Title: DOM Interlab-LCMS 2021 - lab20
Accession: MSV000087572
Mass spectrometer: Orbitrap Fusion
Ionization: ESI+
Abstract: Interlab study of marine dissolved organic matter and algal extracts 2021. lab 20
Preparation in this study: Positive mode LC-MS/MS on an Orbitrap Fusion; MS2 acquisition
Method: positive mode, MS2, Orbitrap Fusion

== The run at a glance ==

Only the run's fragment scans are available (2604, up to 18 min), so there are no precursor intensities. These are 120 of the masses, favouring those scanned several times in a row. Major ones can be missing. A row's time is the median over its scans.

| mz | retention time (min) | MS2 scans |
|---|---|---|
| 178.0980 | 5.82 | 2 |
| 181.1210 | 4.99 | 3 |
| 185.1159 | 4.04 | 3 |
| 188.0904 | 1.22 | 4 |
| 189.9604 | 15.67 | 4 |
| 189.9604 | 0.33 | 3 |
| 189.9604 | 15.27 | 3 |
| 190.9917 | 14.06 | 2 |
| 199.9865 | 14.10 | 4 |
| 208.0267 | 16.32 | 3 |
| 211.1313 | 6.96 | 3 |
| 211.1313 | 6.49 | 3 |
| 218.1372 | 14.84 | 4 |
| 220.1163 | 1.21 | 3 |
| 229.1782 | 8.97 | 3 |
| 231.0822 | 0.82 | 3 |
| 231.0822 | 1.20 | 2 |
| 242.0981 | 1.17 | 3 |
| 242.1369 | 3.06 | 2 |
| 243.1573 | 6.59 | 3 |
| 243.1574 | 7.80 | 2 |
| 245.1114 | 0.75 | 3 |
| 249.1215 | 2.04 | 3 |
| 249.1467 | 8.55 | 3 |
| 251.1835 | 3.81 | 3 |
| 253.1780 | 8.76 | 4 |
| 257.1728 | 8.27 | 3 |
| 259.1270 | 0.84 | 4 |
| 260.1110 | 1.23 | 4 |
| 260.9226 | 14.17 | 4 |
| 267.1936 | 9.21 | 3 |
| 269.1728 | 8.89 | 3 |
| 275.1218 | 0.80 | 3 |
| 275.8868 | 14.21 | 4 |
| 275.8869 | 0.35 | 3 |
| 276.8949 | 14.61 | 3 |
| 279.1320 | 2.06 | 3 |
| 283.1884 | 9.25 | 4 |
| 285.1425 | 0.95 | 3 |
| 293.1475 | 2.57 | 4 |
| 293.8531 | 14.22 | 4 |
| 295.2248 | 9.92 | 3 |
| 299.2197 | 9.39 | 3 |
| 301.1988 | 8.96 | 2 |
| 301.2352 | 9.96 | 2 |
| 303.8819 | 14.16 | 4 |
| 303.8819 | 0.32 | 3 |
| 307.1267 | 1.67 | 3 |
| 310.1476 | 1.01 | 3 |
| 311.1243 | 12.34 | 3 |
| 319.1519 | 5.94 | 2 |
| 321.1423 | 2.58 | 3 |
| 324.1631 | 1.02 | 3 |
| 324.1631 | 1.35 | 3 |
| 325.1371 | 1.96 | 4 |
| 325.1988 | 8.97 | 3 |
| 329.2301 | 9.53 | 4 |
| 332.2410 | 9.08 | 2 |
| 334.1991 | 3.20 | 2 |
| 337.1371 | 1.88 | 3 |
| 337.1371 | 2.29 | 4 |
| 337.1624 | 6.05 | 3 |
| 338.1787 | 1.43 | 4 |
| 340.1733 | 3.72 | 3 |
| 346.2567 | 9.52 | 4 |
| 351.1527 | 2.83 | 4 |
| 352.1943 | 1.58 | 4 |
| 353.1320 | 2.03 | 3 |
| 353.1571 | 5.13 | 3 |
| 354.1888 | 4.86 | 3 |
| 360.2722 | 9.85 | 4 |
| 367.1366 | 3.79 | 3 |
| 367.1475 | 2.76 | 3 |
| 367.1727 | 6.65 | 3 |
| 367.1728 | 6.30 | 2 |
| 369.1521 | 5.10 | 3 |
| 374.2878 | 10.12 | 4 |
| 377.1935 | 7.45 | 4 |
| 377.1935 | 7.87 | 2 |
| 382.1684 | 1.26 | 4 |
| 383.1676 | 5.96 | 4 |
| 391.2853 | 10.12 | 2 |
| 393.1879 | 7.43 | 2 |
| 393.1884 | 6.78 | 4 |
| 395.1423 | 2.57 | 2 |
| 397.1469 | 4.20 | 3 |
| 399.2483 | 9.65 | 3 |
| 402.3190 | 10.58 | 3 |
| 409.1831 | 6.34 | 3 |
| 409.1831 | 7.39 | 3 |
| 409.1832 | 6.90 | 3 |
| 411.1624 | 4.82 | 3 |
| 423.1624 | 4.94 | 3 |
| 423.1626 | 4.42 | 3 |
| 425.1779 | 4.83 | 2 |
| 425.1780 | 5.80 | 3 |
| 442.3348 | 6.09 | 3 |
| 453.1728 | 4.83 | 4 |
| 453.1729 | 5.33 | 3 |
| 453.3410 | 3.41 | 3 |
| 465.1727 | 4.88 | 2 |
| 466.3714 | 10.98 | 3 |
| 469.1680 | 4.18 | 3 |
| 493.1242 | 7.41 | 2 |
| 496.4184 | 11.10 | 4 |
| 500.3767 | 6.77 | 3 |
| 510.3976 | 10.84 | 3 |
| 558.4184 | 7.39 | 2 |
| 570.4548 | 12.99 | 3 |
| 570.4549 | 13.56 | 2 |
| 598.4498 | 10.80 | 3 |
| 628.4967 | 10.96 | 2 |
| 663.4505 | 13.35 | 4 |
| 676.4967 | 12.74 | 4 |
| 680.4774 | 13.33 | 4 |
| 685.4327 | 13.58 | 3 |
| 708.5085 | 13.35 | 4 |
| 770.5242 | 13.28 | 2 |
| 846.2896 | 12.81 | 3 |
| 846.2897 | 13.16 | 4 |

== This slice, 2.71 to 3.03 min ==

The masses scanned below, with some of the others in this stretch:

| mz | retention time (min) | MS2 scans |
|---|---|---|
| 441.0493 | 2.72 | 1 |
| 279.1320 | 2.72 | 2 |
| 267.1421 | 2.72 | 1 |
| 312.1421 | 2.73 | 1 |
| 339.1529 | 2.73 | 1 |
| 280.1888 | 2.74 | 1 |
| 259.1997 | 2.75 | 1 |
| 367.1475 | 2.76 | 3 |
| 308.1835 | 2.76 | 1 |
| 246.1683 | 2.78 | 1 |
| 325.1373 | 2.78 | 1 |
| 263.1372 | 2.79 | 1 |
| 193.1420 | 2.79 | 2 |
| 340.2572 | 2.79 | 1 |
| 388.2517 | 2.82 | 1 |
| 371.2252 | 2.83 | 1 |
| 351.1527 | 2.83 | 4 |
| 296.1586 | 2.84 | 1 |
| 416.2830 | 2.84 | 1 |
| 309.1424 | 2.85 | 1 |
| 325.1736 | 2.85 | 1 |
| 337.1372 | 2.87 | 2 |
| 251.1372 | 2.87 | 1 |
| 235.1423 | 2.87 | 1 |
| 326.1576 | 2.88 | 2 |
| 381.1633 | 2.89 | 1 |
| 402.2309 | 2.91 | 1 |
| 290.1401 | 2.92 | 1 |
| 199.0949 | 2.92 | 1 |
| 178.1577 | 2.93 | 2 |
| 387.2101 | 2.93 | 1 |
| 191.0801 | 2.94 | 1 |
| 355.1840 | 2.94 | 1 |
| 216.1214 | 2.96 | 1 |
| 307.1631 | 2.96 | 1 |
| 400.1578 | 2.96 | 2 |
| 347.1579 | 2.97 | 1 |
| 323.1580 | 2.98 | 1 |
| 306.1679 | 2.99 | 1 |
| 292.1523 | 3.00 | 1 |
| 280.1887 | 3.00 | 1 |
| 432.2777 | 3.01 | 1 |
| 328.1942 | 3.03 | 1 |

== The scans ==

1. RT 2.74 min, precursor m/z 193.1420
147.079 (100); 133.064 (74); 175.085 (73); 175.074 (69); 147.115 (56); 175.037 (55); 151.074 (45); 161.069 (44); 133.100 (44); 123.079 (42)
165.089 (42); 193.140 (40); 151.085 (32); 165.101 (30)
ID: No annotation.

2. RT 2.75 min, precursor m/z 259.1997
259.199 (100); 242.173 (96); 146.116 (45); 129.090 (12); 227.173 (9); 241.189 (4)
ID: Ion C13H27N2O3+, likely [M+H]+ of C13H26N2O3; structure open. Confidence 0.99. Class: Fatty Acyls.
Fragment ions:
- 129.090 = C7H13O2+
- 146.116 = C7H16NO2+
- 227.173 = C12H23N2O2+ loss of CH4O
- 241.189 = C13H25N2O2+ loss of H2O
- 242.173 = C13H24NO3+ loss of NH3
- 259.199 = C13H27N2O3+ (precursor)
Possible structures for C13H26N2O3 [M+H]+ (probability):
- methyl 6-(6-aminohexanoylamino)hexanoate, COC(=O)CCCCCNC(=O)CCCCCN (in silico), p=21%
- something else, p=79%

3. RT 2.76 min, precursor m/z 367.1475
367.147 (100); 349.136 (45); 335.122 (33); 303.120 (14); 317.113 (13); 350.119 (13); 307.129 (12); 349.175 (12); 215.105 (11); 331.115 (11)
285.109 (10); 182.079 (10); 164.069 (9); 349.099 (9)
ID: Best ion formula, uncertain: C17H23N2O7+. Confidence 0.82.
Fragment ions:
- 164.069 = C9H10NO2+
- 182.079 = C9H12NO3+
- 215.105 = C14H15O2+
- 335.122 = C16H19N2O6+ loss of CH4O
- 349.136 = C17H21N2O6+ loss of H2O
- 350.119 = C17H20NO7+ loss of NH3
- 367.147 = C17H23N2O7+ (precursor)

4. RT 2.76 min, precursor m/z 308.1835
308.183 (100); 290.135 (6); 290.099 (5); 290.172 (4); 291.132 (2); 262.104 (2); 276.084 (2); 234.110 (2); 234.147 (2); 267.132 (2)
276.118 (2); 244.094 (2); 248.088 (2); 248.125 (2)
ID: Best ion formula, uncertain: C17H26NO4+. This spectrum alone may not be enough to confirm it.

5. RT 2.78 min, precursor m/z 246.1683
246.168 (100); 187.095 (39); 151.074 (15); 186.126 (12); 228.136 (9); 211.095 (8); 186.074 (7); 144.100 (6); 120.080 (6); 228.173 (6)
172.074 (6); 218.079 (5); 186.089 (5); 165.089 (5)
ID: Ion formula C12H24NO4+; adduct and structure open.

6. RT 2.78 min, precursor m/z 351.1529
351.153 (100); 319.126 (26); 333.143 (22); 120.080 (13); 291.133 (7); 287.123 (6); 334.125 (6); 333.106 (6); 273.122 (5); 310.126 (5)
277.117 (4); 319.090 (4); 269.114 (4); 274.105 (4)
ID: Ion formula C17H23N2O6+; adduct and structure open. Confidence 0.98.
Fragment ions:
- 120.080 = C8H10N+
- 274.105 = C15H16NO4+ loss of C2H7NO2
- 310.126 = C15H20NO6+ loss of C2H3N
- 319.126 = C16H19N2O5+ loss of CH4O
- 334.125 = C17H20NO6+ loss of NH3
- 351.153 = C17H23N2O6+ (precursor)

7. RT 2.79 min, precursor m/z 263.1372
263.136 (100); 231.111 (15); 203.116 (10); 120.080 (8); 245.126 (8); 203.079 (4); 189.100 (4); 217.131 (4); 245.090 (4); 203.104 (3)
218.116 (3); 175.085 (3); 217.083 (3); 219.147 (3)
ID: Ion formula C14H19N2O3+; adduct and structure open. Confidence 0.98.
Fragment ions:
- 120.080 = C8H10N+
- 175.085 = C10H11N2O+ loss of C4H8O2
- 189.100 = C11H13N2O+ loss of C3H6O2
- 203.079 = C11H11N2O2+ loss of C3H8O
- 203.104 = C13H15O2+ loss of CH4N2O
- 203.116 = C12H15N2O+ loss of C2H4O2
- 217.083 = C13H13O3+ loss of CH6N2
- 217.131 = C13H17N2O+ loss of CH2O2
- 218.116 = C13H16NO2+ loss of CH3NO
- 219.147 = C13H19N2O+ loss of CO2
- 231.111 = C13H15N2O2+ loss of CH4O
- 245.126 = C14H17N2O2+ loss of H2O
- 263.136 = C14H19N2O3+ (precursor)

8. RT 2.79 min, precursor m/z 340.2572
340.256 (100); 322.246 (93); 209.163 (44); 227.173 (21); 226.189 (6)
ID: [M+H]+ of C18H33N3O3, probably O=C1CCCCCNC(=O)CCCCCNC(=O)CCCCCN1. Confidence 0.74. Class: Lactams.
Fragment ions:
- 209.163 = C12H21N2O+
- 226.189 = C12H24N3O+
- 227.173 = C12H23N2O2+
- 322.246 = C18H32N3O2+ loss of H2O
- 340.256 = C18H34N3O3+ (precursor)
Possible structures for C18H33N3O3 [M+H]+ (probability):
- O=C1CCCCCNC(=O)CCCCCNC(=O)CCCCCN1, p=74%
- something else, p=26%

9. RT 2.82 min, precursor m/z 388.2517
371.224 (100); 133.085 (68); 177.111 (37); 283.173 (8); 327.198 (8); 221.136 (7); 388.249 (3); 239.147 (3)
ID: [M+NH4]+ of C16H34O9, probably Octaethylene glycol, OCCOCCOCCOCCOCCOCCOCCOCCO. Confidence 0.86. Class: Organooxygen compounds.
Fragment ions:
- 133.085 = C6H13O3+ (*CCOCCOCCO)
- 177.111 = C8H17O4+ (*CCOCCOCCOCCO)
- 283.173 = C12H27O7+ (*OCCOCCOCCOCCOCCOCCO)
- 327.198 = C14H31O8+ (*OCCOCCOCCOCCOCCOCCOCCO)
- 371.224 = C16H35O9+ loss of NH3
- 388.249 = C16H38NO9+ (precursor)
Possible structures for C16H34O9 [M+NH4]+ (probability):
- Octaethylene glycol, OCCOCCOCCOCCOCCOCCOCCOCCO, p=86%
- something else, p=14%

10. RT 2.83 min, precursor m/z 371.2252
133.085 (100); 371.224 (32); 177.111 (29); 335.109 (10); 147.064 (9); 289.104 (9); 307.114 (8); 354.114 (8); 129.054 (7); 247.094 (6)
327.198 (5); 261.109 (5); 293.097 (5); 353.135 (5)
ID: Elutes with scan 9, and together they fit one molecule, C16H34O9, as [M+NH4]+ there and [M+H]+ here. Tentatively Octaethylene glycol, OCCOCCOCCOCCOCCOCCOCCOCCO (C16H34O9, [M+H]+). Confidence 0.52.
Fragment ions:
- 129.054 = C6H9O3+
- 133.085 = C6H13O3+
- 147.064 = C6H11O4+
- 177.111 = C8H17O4+
- 327.198 = C14H31O8+ loss of C2H4O
- 371.224 = C16H35O9+ (precursor)
Possible structures for C16H34O9 [M+H]+ (probability):
- Octaethylene glycol, OCCOCCOCCOCCOCCOCCOCCOCCO, p=52%
- something else, p=48%

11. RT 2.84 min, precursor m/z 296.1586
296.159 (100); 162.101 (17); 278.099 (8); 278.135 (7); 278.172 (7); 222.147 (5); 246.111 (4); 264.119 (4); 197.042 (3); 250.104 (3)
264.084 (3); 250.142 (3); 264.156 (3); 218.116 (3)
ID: Best ion formula, uncertain: C14H22N3O4+. This ion alone may not settle the call. Confidence 0.81.
Fragment ions:
- 162.101 = C9H12N3+
- 197.042 = C7H7N3O4+•
- 218.116 = C13H16NO2+ loss of CH6N2O2
- 222.147 = C13H20NO2+ loss of CH2N2O2
- 250.104 = C13H16NO4+ loss of CH6N2
- 296.159 = C14H22N3O4+ (precursor)

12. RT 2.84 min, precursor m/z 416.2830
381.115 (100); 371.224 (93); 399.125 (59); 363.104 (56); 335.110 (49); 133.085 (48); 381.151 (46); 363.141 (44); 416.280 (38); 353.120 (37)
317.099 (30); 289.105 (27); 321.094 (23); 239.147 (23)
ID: Mass differences fit C2H7N to 371.224. Small ions: 133.085 C6H13O3+. Possible markers: 133.085 (polyethylene glycol unit).

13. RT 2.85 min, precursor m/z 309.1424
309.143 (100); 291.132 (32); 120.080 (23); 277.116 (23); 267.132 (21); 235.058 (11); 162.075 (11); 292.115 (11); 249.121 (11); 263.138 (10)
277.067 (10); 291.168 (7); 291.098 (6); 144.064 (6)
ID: Ion C15H21N2O5+, likely [M+H]+ of C15H20N2O5; structure open. Confidence 0.86.
Fragment ions:
- 120.080 = C8H10N+
- 144.064 = C6H10NO3+
- 162.075 = C6H12NO4+
- 235.058 = C12H11O5+ loss of C3H10N2
- 249.121 = C13H17N2O3+ loss of C2H4O2
- 263.138 = C14H19N2O3+ loss of CH2O2
- 267.132 = C13H19N2O4+ loss of C2H2O
- 277.116 = C14H17N2O4+ loss of CH4O
- 291.132 = C15H19N2O4+ loss of H2O
- 292.115 = C15H18NO5+ loss of NH3
- 309.143 = C15H21N2O5+ (precursor)
Possible structures for C15H20N2O5 [M+H]+ (probability):
- NC(Cc1ccccc1)C(=O)NC(CCCC(=O)O)C(=O)O (in silico), p=8%
- CC(=O)OC(C)C(NC(=O)C(N)Cc1ccccc1)C(=O)O (in silico), p=3%
- something else, p=89%

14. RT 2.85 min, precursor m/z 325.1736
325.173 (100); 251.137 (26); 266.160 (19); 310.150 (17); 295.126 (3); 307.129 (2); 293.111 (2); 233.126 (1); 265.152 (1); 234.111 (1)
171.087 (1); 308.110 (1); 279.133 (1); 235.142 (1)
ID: Ion C16H25N2O5+, likely [M+H]+ of C16H24N2O5; structure open. Confidence 0.85.
Fragment ions:
- 233.126 = C13H17N2O2+ loss of C3H8O3
- 234.111 = C13H16NO3+ loss of C3H9NO2
- 235.142 = C13H19N2O2+ loss of C3H6O3
- 251.137 = C13H19N2O3+ loss of C3H6O2
- 265.152 = C14H21N2O3+ loss of C2H4O2
- 266.160 = C14H22N2O3+•
- 295.126 = C14H19N2O5+ loss of C2H6
- 310.150 = C15H22N2O5+•
- 325.173 = C16H25N2O5+ (precursor)
Possible structures for C16H24N2O5 [M+H]+ (probability):
- COC1=C(NC2=CCCCC2)CC(O)(CO)CC1=NCC(=O)O (in silico), p=15%
- something else, p=85%

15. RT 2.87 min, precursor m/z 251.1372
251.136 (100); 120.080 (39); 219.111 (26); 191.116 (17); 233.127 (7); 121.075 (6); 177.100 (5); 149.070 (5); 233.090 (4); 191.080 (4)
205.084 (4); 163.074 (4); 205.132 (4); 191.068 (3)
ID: Ion formula C13H19N2O3+; adduct and structure open. Confidence 1.00. Class: Carboxylic acids and derivatives.
Fragment ions:
- 120.080 = C8H10N+
- 121.075 = C7H9N2+
- 149.070 = C8H9N2O+
- 163.074 = C10H11O2+ loss of C3H8N2O
- 177.100 = C10H13N2O+ loss of C3H6O2
- 191.068 = C11H11O3+ loss of C2H8N2
- 191.080 = C10H11N2O2+ loss of C3H8O
- 191.116 = C11H15N2O+ loss of C2H4O2
- 205.084 = C12H13O3+ loss of CH6N2
- 205.132 = C12H17N2O+ loss of CH2O2
- 219.111 = C12H15N2O2+ loss of CH4O
- 233.127 = C13H17N2O2+ loss of H2O
- 251.136 = C13H19N2O3+ (precursor)

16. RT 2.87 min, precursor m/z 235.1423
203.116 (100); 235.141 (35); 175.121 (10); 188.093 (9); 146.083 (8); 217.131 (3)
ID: Ion C13H19N2O2+, likely [M+H]+ of C13H18N2O2; structure open. Confidence 0.73.
Fragment ions:
- 175.121 = C11H15N2+ loss of C2H4O2
- 203.116 = C12H15N2O+ loss of CH4O
- 235.141 = C13H19N2O2+ (precursor)

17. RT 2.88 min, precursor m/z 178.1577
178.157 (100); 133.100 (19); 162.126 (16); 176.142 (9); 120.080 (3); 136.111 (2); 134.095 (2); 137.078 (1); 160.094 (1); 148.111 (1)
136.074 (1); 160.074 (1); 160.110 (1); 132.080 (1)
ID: Ion C12H20N+, likely [M+H]+ of C12H19N; structure open. Confidence 0.98. Class: Benzene and substituted derivatives.
Fragment ions:
- 120.080 = C8H10N+ loss of C4H10
- 133.100 = C10H13+ loss of C2H7N
- 134.095 = C9H12N+ loss of C3H8
- 136.111 = C9H14N+ loss of C3H6
- 148.111 = C10H14N+ loss of C2H6
- 162.126 = C11H16N+ loss of CH4
- 178.157 = C12H20N+ (precursor)
Possible structures for C12H19N [M+H]+ (probability):
- 2,6-Diisopropylaniline, CC(C)c1cccc(C(C)C)c1N, p=31%
- something else, p=69%

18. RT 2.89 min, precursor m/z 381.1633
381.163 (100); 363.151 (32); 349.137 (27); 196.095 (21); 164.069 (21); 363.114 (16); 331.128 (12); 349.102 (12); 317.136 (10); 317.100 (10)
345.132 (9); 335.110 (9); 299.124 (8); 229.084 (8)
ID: Ion C18H25N2O7+, likely [M+H]+ of C18H24N2O7; structure open. Confidence 0.84.
Fragment ions:
- 164.069 = C9H10NO2+
- 196.095 = C10H14NO3+
- 229.084 = C14H13O3+
- 317.100 = C17H17O6+
- 335.110 = C17H19O7+ loss of CH6N2
- 349.137 = C17H21N2O6+ loss of CH4O
- 363.151 = C18H23N2O6+ loss of H2O
- 381.163 = C18H25N2O7+ (precursor)

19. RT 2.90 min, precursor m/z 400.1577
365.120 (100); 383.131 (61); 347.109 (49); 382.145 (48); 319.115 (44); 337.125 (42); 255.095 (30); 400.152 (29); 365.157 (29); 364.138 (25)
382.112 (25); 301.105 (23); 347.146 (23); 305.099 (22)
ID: Ion formula C18H26NO9+; adduct and structure open. Confidence 1.00.
Fragment ions:
- 301.105 = C17H17O5+
- 305.099 = C16H17O6+
- 319.115 = C17H19O6+
- 337.125 = C17H21O7+ loss of CH5NO2
- 347.109 = C18H19O7+ loss of 2 H2O + NH3
- 365.120 = C18H21O8+ loss of H2O + NH3
- 382.145 = C18H24NO8+ loss of H2O
- 383.131 = C18H23O9+ loss of NH3
- 400.152 = C18H26NO9+ (precursor)

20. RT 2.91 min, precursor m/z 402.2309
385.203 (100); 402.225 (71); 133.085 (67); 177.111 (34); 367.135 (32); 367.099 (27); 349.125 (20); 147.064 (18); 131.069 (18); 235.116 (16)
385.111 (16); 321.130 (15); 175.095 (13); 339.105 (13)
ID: Mass differences fit NH3 to 385.203. Small ions: 147.064 C6H11O4+, 133.085 C6H13O3+, 131.069 C6H11O3+. Possible markers: 133.085 (polyethylene glycol unit). Formula candidates: C16H36NO10+, score 0.46.

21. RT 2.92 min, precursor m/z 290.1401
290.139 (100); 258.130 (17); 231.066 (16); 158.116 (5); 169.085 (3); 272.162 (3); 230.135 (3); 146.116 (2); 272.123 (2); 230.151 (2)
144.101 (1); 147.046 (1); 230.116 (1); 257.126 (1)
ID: Mass differences fit C3H9N to 231.066. Small ions: 169.085 C9H13O3+, 158.116 C8H16NO2+, 146.116 C7H16NO2+, 144.101 C7H14NO2+.

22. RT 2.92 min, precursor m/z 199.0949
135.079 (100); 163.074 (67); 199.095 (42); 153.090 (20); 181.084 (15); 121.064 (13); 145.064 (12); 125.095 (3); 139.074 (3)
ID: Ion formula C10H15O4+; adduct and structure open. A better scan would help confirm this. Confidence 0.98.
Fragment ions:
- 121.064 = C8H9O+ loss of C2H6O3
- 135.079 = C9H11O+ loss of CH2O2 + H2O
- 145.064 = C10H9O+ loss of 3 H2O
- 153.090 = C9H13O2+ loss of CH2O2
- 163.074 = C10H11O2+ loss of 2 H2O
- 181.084 = C10H13O3+ loss of H2O
- 199.095 = C10H15O4+ (precursor)

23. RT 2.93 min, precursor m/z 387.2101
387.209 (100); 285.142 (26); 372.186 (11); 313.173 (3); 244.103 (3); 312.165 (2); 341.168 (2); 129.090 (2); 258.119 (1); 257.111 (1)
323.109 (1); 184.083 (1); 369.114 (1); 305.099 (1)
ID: Small ions: 129.090 C7H13O2+. Formula candidates: C18H31N2O7+, score 0.43.

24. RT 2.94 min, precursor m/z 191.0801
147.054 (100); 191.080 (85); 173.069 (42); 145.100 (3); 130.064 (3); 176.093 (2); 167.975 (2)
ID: Ion formula C10H11N2O2+; adduct and structure open. Confidence 1.00.
Fragment ions:
- 147.054 = C8H7N2O+ loss of C2H4O
- 173.069 = C10H9N2O+ loss of H2O
- 191.080 = C10H11N2O2+ (precursor)

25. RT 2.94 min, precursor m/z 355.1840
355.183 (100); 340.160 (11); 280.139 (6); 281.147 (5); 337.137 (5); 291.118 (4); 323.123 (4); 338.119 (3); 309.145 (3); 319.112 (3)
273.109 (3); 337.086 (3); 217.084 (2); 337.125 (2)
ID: Formula candidates: C17H27N2O6+, score 0.57. If right, neutral C17H26N2O6, [M+H]+. Assuming C17H27N2O6+: assigned product ions: 281.147 C14H21N2O4+, 273.109 C16H17O4+.

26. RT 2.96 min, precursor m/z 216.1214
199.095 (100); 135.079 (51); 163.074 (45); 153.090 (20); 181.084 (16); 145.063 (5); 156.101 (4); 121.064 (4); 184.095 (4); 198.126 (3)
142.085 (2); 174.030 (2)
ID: Ion formula C10H18NO4+; adduct and structure open. Confidence 1.00.
Fragment ions:
- 121.064 = C8H9O+
- 135.079 = C9H11O+
- 145.063 = C10H9O+
- 153.090 = C9H13O2+ loss of CH5NO2
- 156.101 = C8H14NO2+ loss of C2H4O2
- 163.074 = C10H11O2+ loss of 2 H2O + NH3
- 181.084 = C10H13O3+ loss of H2O + NH3
- 199.095 = C10H15O4+ loss of NH3

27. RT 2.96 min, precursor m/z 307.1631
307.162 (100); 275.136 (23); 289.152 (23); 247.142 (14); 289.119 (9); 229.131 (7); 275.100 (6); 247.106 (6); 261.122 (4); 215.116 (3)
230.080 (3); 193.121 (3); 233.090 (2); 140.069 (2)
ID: Ion C16H23N2O4+, likely [M+H]+ of C16H22N2O4; structure open. Confidence 0.86.
Fragment ions:
- 140.069 = C7H10NO2+
- 193.121 = C12H17O2+
- 215.116 = C13H15N2O+ loss of C3H8O3
- 229.131 = C14H17N2O+ loss of C2H6O3
- 230.080 = C13H12NO3+
- 233.090 = C12H13N2O3+ loss of C4H10O
- 247.106 = C13H15N2O3+ loss of C3H8O
- 247.142 = C14H19N2O2+ loss of C2H4O2
- 275.136 = C15H19N2O3+ loss of CH4O
- 289.152 = C16H21N2O3+ loss of H2O
- 307.162 = C16H23N2O4+ (precursor)

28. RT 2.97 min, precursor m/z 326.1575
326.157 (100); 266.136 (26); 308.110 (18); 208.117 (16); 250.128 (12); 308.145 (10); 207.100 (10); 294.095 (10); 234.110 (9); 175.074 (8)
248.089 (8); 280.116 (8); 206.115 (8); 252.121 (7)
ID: Ion formula C16H24NO6+; adduct and structure open. Confidence 0.97.
Fragment ions:
- 175.074 = C11H11O2+
- 206.115 = C12H16NO2+
- 207.100 = C12H15O3+
- 234.110 = C13H16NO3+ loss of C3H8O3
- 248.089 = C13H14NO4+
- 252.121 = C13H18NO4+ loss of C3H6O2
- 266.136 = C14H20NO4+ loss of C2H4O2
- 280.116 = C14H18NO5+ loss of C2H6O
- 326.157 = C16H24NO6+ (precursor)

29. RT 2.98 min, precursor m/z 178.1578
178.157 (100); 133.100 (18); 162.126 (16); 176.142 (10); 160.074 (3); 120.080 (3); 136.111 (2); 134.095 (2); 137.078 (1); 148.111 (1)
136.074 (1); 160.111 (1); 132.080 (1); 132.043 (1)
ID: Ion C12H20N+, likely [M+H]+ of C12H19N; structure open. Confidence 0.98. Class: Benzene and substituted derivatives.
Fragment ions:
- 120.080 = C8H10N+ loss of C4H10
- 133.100 = C10H13+ loss of C2H7N
- 134.095 = C9H12N+ loss of C3H8
- 136.111 = C9H14N+ loss of C3H6
- 148.111 = C10H14N+ loss of C2H6
- 162.126 = C11H16N+ loss of CH4
- 178.157 = C12H20N+ (precursor)
Possible structures for C12H19N [M+H]+ (probability):
- 2,6-Diisopropylaniline, CC(C)c1cccc(C(C)C)c1N, p=31%
- something else, p=69%

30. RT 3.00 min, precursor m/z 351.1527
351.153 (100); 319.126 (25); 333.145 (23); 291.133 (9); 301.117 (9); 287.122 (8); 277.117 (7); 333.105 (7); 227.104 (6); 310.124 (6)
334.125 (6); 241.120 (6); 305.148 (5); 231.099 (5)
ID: Ion formula C17H23N2O6+; adduct and structure open. Confidence 1.00.
Fragment ions:
- 227.104 = C15H15O2+
- 231.099 = C14H15O3+
- 241.120 = C16H17O2+
- 277.117 = C14H17N2O4+ loss of C3H6O2
- 305.148 = C16H21N2O4+ loss of CH2O2
- 319.126 = C16H19N2O5+ loss of CH4O
- 334.125 = C17H20NO6+ loss of NH3
- 351.153 = C17H23N2O6+ (precursor)

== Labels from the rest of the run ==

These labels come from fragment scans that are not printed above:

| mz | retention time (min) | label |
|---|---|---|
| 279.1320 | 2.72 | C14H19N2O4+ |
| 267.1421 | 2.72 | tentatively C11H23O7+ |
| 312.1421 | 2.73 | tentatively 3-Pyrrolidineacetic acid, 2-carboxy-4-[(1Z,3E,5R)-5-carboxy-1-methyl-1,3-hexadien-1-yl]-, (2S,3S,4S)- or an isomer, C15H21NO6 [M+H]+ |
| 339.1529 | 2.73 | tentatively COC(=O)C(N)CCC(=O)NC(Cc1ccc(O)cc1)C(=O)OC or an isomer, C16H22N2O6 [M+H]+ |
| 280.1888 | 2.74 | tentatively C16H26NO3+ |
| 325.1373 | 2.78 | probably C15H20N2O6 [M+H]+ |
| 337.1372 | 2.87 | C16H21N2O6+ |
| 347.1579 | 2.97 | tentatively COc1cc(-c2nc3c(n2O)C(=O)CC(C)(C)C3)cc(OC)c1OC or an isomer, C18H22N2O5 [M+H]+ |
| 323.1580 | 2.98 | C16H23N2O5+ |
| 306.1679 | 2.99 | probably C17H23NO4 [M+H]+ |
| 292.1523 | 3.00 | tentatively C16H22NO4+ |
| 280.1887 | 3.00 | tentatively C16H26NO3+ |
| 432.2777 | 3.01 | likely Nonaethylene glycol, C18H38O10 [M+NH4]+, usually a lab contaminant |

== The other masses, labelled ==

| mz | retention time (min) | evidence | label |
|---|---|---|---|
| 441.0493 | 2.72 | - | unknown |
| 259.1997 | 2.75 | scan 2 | probably C13H26N2O3 [M+H]+ |
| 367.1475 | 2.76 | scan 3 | tentatively C17H23N2O7+ |
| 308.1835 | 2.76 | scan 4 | tentatively C17H26NO4+ |
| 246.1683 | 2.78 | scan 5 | probably C12H24NO4+ |
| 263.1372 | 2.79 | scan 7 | C14H19N2O3+ |
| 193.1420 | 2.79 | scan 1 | unknown |
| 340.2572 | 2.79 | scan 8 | likely O=C1CCCCCNC(=O)CCCCCNC(=O)CCCCCN1, C18H33N3O3 [M+H]+, usually a lab contaminant |
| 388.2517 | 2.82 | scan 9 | likely Octaethylene glycol, C16H34O9 [M+NH4]+, usually a lab contaminant |
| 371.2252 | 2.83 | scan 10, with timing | probably [M+H]+ of the molecule that gives 388.2517 (likely Octaethylene glycol), usually a lab contaminant |
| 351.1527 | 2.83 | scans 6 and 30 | C17H23N2O6+ |
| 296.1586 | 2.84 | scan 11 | tentatively C14H22N3O4+ |
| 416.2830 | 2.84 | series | probably a PEG-type polymer or detergent, in a series 44.026 Da apart in neutral mass |
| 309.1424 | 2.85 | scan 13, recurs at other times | probably C15H20N2O5 [M+H]+ (perhaps background, or a peak's tail) |
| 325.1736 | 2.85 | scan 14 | probably C16H24N2O5 [M+H]+ |
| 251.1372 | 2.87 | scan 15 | C13H19N2O3+ |
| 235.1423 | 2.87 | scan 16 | probably C13H18N2O2 [M+H]+ |
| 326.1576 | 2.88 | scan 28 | C16H24NO6+ |
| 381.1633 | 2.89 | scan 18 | probably C18H24N2O7 [M+H]+ |
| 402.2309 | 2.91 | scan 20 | unknown |
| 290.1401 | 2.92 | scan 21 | unknown |
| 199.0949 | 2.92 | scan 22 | probably C10H15O4+ |
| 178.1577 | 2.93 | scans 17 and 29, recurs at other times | probably C12H19N [M+H]+ (perhaps background, or a peak's tail) |
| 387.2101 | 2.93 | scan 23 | unknown |
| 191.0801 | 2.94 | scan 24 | C10H11N2O2+ |
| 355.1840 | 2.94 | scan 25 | unknown |
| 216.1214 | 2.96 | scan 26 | C10H18NO4+ |
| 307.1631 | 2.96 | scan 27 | probably C16H22N2O4 [M+H]+ |
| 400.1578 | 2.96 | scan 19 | C18H26NO9+ |
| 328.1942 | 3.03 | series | probably a PEG-type polymer or detergent, in a series 44.026 Da apart in neutral mass |

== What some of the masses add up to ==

- At 2.82 min, 2 masses probably come from one molecule, likely Octaethylene glycol (C16H34O9), usually a lab contaminant: 388.2517 [M+NH4]+ and 371.2252 [M+H]+.